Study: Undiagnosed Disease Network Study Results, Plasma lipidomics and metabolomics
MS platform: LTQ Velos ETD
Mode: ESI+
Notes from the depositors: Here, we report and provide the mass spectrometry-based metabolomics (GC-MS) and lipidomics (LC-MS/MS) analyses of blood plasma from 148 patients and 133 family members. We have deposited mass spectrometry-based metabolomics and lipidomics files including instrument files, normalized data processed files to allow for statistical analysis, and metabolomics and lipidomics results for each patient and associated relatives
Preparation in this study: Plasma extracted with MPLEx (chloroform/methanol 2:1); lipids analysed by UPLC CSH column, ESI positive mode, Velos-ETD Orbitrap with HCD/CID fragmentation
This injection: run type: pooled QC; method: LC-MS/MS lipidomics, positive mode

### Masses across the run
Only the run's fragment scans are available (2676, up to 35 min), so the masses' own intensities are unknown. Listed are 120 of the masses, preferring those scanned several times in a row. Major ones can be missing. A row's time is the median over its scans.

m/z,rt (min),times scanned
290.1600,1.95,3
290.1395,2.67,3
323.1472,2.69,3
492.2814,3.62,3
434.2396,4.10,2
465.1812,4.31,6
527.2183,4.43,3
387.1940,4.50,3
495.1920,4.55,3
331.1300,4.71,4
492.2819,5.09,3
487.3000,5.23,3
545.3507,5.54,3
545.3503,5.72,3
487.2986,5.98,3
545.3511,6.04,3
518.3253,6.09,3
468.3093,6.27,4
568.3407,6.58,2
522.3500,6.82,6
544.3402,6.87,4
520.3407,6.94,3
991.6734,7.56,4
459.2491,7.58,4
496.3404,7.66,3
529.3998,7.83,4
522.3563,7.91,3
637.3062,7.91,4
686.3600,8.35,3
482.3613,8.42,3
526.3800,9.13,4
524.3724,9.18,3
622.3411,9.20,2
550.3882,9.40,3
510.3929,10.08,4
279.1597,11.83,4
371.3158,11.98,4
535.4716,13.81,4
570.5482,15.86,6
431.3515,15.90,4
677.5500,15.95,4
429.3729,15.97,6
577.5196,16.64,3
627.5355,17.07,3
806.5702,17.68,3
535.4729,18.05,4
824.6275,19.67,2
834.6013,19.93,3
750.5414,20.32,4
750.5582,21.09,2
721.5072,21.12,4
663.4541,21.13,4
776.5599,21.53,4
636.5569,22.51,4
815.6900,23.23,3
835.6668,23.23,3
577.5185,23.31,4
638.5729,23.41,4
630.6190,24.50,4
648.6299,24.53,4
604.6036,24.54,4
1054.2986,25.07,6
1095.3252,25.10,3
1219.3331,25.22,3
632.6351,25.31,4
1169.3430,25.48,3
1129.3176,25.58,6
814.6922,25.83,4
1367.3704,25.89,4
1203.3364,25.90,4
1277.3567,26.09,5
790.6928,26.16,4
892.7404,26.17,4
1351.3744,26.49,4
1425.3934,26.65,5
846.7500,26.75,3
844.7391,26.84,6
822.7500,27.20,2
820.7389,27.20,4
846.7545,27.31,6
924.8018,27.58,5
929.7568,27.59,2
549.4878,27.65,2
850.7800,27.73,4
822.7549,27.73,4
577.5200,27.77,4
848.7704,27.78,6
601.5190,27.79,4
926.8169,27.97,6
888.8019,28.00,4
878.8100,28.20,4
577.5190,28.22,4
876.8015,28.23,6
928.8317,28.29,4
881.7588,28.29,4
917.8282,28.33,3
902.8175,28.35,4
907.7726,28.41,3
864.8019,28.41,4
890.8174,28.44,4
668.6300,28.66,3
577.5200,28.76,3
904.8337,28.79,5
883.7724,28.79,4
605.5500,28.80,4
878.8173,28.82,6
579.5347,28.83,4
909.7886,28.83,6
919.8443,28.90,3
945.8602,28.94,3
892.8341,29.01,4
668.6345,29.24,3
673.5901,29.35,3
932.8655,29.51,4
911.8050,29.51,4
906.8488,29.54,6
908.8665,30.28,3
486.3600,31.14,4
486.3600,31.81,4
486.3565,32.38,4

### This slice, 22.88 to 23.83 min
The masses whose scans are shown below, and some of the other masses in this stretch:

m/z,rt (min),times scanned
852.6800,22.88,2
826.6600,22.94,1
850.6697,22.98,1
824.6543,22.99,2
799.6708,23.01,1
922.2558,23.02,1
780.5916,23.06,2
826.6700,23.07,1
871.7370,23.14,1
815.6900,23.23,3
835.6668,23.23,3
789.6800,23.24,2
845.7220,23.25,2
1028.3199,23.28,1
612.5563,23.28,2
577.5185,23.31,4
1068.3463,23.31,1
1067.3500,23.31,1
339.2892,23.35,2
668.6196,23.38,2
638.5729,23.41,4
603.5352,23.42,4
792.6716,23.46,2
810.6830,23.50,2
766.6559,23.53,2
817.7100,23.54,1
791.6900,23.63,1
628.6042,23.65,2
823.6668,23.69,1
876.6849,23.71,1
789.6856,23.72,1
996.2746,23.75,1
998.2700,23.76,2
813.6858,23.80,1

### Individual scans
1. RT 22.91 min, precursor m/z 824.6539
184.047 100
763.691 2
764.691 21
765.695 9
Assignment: Tentative composition C48H91NO7P+. A better scan would help confirm this.

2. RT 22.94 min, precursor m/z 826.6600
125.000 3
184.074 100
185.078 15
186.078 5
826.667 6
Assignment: Probably PC O-40:4, C48H90NO7P, as [M+H]+. What was isolated is the M+2 isotope of that ion. Confidence 0.87.

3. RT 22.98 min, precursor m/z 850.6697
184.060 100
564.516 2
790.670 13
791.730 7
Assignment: Tentative composition C50H93NO7P+. A better scan would help confirm this.

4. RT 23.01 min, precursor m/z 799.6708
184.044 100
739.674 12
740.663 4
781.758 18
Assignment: Ion C46H92N2O6P+, likely [M+H]+ of C46H91N2O6P; structure open. A better scan would help confirm this. Confidence 0.74.

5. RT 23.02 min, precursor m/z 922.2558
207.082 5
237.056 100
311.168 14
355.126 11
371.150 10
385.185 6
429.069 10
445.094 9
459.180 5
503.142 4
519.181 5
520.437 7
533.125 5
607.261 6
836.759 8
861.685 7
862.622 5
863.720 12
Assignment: Reads as siloxane background ion. A better scan would help confirm this. Confidence 0.93.

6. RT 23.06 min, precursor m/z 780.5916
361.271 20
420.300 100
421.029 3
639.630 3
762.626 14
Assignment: Probably PE 40:3, C45H84NO8P, as [M+H-H2O]+. A better scan would help confirm this. Confidence 0.70.

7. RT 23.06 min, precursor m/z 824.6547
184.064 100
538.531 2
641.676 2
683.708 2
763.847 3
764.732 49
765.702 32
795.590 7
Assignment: Tentative composition C48H91NO7P+. A better scan would help confirm this. Confidence 0.80.

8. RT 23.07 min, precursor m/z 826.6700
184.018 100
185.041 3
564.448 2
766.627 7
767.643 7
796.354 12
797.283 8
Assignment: Tentative composition C48H93NO7P+. Some main peaks are unassigned, so the spectrum may be mixed.

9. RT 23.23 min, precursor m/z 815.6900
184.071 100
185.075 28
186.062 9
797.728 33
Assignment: Tentative composition C47H94N2O6P+. What was isolated is the M+2 isotope of that ion.

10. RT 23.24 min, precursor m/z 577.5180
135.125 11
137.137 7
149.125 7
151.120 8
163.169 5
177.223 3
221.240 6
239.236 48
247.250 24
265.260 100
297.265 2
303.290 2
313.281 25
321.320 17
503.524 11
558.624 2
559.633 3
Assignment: Ion formula C37H69O4+; adduct and structure open. A better scan would help confirm this.

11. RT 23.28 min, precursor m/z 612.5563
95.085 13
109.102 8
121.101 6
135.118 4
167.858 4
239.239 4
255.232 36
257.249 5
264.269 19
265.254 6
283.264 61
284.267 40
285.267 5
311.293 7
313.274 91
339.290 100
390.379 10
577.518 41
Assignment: The fragments point to diacylglycerol: DG 16:0_18:1, C37H70O5, [M+NH4]+.
Annotated peaks:
577.518: C37H69O4+
339.290: C21H39O3+
313.274: C19H37O3+
283.264: C18H35O2+
265.254: C18H33O+
264.269: C18H34N+
255.232: C16H31O2+
135.118: C10H15+
121.101: C9H13+
109.102: C8H13+
95.085: C7H11+

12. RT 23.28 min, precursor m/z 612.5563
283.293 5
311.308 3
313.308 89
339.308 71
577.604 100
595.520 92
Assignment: Ion formula C37H74NO5+; adduct and structure open. A better scan would help confirm this.

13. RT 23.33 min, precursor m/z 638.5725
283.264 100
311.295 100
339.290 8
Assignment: Ion C39H76NO5+, likely [M+NH4]+ of C39H72O5; structure open. Confidence 0.99.
Annotated peaks:
339.290: C21H39O3+
311.295: C20H39O2+
283.264: C18H35O2+

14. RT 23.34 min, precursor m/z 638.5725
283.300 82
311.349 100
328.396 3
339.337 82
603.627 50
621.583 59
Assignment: Ion formula C39H76NO5+; adduct and structure open. A better scan would help confirm this. Some main peaks are unassigned, so the spectrum may be mixed.

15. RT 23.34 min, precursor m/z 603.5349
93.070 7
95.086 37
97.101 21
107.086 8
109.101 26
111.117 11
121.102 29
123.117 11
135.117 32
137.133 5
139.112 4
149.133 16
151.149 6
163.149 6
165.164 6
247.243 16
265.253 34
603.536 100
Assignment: Ion C39H71O4+, likely [M+H-H2O]+ of C39H72O5; structure open. Confidence 0.96. Likely class: Glycerolipids.
Annotated peaks:
603.536: C39H71O4+ precursor
265.253: C18H33O+
247.243: C18H31+
165.164: C12H21+
163.149: C12H19+
151.149: C11H19+
149.133: C11H17+
139.112: C9H15O+
137.133: C10H17+
135.117: C10H15+
123.117: C9H15+
121.102: C9H13+
111.117: C8H15+
109.101: C8H13+
107.086: C8H11+
97.101: C7H13+
95.086: C7H11+
93.070: C7H9+

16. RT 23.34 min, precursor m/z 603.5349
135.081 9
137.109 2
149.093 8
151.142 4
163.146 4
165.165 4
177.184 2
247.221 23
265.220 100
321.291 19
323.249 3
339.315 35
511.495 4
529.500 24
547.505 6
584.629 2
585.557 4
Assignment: Ion formula C39H71O4+; adduct and structure open. A better scan would help confirm this.

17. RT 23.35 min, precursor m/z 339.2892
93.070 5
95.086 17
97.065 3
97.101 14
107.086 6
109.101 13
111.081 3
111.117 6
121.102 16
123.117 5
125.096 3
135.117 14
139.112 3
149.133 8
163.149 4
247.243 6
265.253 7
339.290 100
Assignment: Ion C21H39O3+, likely [M+H-H2O]+ of C21H40O4; structure open. Confidence 0.84.
Annotated peaks:
339.290: C21H39O3+ precursor
265.253: C18H33O+
247.243: C18H31+
163.149: C12H19+
149.133: C11H17+
139.112: C9H15O+
135.117: C10H15+
125.096: C8H13O+
123.117: C9H15+
121.102: C9H13+
111.117: C8H15+
111.081: C7H11O+
109.101: C8H13+
107.086: C8H11+
97.101: C7H13+
97.065: C6H9O+
95.086: C7H11+
93.070: C7H9+

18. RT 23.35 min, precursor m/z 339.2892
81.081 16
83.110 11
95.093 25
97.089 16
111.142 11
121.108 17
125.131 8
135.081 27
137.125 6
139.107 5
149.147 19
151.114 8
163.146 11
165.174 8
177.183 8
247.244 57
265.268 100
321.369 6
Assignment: Tentative composition C21H39O3+. Some main peaks are unassigned, so the spectrum may be mixed.

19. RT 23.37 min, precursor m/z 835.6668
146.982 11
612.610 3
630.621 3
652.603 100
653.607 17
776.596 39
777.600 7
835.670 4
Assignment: [M+Na]+ of SM 42:2;O2, C47H93N2O6P. Confidence 0.93.
Annotated peaks:
835.670: C47H93N2NaO6P+ precursor
776.596: C44H84NNaO6P+
146.982: C2H5NaO4P+

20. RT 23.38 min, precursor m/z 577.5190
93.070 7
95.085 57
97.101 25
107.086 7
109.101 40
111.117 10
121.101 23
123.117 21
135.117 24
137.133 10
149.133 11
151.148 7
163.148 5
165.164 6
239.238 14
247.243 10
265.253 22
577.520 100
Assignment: Elutes with scan 11, and the two masses fit one molecule, C37H70O5, as [M+NH4]+ there and [M+H-H2O]+ here. The ion is then C37H69O4+.
Annotated peaks:
577.520: C37H69O4+ precursor
265.253: C18H33O+
247.243: C18H31+
239.238: C16H31O+
165.164: C12H21+
163.148: C12H19+
151.148: C11H19+
149.133: C11H17+
137.133: C10H17+
135.117: C10H15+
123.117: C9H15+
121.101: C9H13+
111.117: C8H15+
109.101: C8H13+
107.086: C8H11+
97.101: C7H13+
95.085: C7H11+
93.070: C7H9+

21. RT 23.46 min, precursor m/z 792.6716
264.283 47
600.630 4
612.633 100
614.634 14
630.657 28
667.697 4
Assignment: Probably HexCer 42:2;O2, C48H91NO8, as [M+H-H2O]+. Confidence 0.79.
Annotated peaks:
630.657: C43H84NO+
612.633: C39H82NO3+

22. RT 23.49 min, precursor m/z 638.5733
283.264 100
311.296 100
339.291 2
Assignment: Ion C39H76NO5+, likely [M+NH4]+ of C39H72O5; structure open. Confidence 0.99.
Annotated peaks:
311.296: C20H39O2+
283.264: C18H35O2+

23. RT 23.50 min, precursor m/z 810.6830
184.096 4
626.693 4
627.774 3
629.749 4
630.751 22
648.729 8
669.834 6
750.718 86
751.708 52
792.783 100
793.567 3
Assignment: Tentative composition C48H92NO8+. A better scan would help confirm this. Some main peaks are unassigned, so the spectrum may be mixed.

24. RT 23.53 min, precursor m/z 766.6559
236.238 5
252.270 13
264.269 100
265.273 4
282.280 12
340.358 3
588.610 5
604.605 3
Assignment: Ion C46H88NO7+, likely [M+H-H2O]+ of C46H89NO8; structure open. Confidence 0.99.
Annotated peaks:
588.610: C40H78NO+
282.280: C18H36NO+
264.269: C18H34N+
252.270: C17H34N+
236.238: C16H30N+

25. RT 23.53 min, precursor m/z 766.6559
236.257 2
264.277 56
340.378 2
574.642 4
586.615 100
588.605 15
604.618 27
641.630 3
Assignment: Ion formula C46H88NO7+; adduct and structure open. A better scan would help confirm this.

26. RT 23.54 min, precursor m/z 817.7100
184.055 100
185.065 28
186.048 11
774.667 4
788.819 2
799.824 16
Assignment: Tentative composition C47H96N2O6P+. What was isolated is the M+2 isotope of that ion.

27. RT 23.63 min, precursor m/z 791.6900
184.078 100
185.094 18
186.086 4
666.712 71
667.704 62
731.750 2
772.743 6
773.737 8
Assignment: Tentative composition C45H94N2O6P+. What was isolated is the M+2 isotope of that ion.

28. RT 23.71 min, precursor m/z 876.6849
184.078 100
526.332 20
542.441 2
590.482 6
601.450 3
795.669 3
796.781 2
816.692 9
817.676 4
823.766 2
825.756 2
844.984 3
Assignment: Tentative composition C52H95NO7P+. Some main peaks are unassigned, so the spectrum may be mixed.

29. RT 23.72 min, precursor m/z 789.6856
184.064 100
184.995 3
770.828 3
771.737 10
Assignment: A weak lead: PE-Cer 43:0;O2, C45H93N2O6P, [M+H]+. A better scan would help confirm this. Confidence 0.67.

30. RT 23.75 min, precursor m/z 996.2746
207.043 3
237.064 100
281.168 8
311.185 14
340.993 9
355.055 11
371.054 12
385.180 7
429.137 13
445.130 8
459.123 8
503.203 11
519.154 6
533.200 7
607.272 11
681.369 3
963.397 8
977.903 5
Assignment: Reads as siloxane background ion. A better scan would help confirm this. Confidence 0.93.

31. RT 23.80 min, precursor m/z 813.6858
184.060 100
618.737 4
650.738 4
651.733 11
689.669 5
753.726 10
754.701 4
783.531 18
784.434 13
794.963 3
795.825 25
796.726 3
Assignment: Tentative composition C47H94N2O6P+.

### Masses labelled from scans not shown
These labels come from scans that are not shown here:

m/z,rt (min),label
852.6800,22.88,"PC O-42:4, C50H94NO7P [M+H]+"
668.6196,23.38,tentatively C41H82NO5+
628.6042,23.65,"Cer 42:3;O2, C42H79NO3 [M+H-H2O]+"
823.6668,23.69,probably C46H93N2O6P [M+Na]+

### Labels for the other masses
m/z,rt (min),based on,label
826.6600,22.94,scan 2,perhaps an isotope peak of C48H91NO7P+
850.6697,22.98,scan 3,tentatively C50H93NO7P+
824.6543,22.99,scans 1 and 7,tentatively C48H91NO7P+
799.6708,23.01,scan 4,probably C46H91N2O6P [M+H]+
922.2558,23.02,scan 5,probably a siloxane background ion
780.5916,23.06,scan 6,"likely PE 40:3, C45H84NO8P [M+H-H2O]+"
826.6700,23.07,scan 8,tentatively C48H93NO7P+ (the spectrum may be mixed)
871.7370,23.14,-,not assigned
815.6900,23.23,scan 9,perhaps an isotope peak of C47H94N2O6P+
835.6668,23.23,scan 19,"SM 42:2;O2, C47H93N2O6P [M+Na]+"
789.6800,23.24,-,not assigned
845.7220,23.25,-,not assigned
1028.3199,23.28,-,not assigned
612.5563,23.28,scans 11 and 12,"DG 16:0_18:1, C37H70O5 [M+NH4]+"
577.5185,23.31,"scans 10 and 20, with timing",probably [M+H-H2O]+ of the molecule that gives 612.5563 (DG 16:0_18:1)
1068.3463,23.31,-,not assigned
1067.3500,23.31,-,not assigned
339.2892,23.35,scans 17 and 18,probably C21H40O4 [M+H-H2O]+
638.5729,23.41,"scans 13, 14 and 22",probably C39H72O5 [M+NH4]+
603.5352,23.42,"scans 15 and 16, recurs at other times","probably C39H72O5 [M+H-H2O]+ (perhaps background, or a peak's tail)"
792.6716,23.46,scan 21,"likely HexCer 42:2;O2, C48H91NO8 [M+H-H2O]+"
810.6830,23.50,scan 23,tentatively C48H92NO8+ (the spectrum may be mixed)
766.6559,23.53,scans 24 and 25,probably C46H89NO8 [M+H-H2O]+
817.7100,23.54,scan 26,perhaps an isotope peak of C47H96N2O6P+
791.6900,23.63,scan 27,perhaps an isotope peak of C45H94N2O6P+
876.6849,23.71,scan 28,tentatively C52H95NO7P+ (the spectrum may be mixed)
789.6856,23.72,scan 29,"tentatively PE-Cer 43:0;O2, C45H93N2O6P [M+H]+"
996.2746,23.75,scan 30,probably a siloxane background ion
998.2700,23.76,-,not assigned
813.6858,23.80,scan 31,tentatively C47H94N2O6P+

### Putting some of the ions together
- At 23.28 min, 2 masses probably come from one molecule, DG 16:0_18:1 (C37H70O5): 612.5563 [M+NH4]+ and 577.5185 [M+H-H2O]+.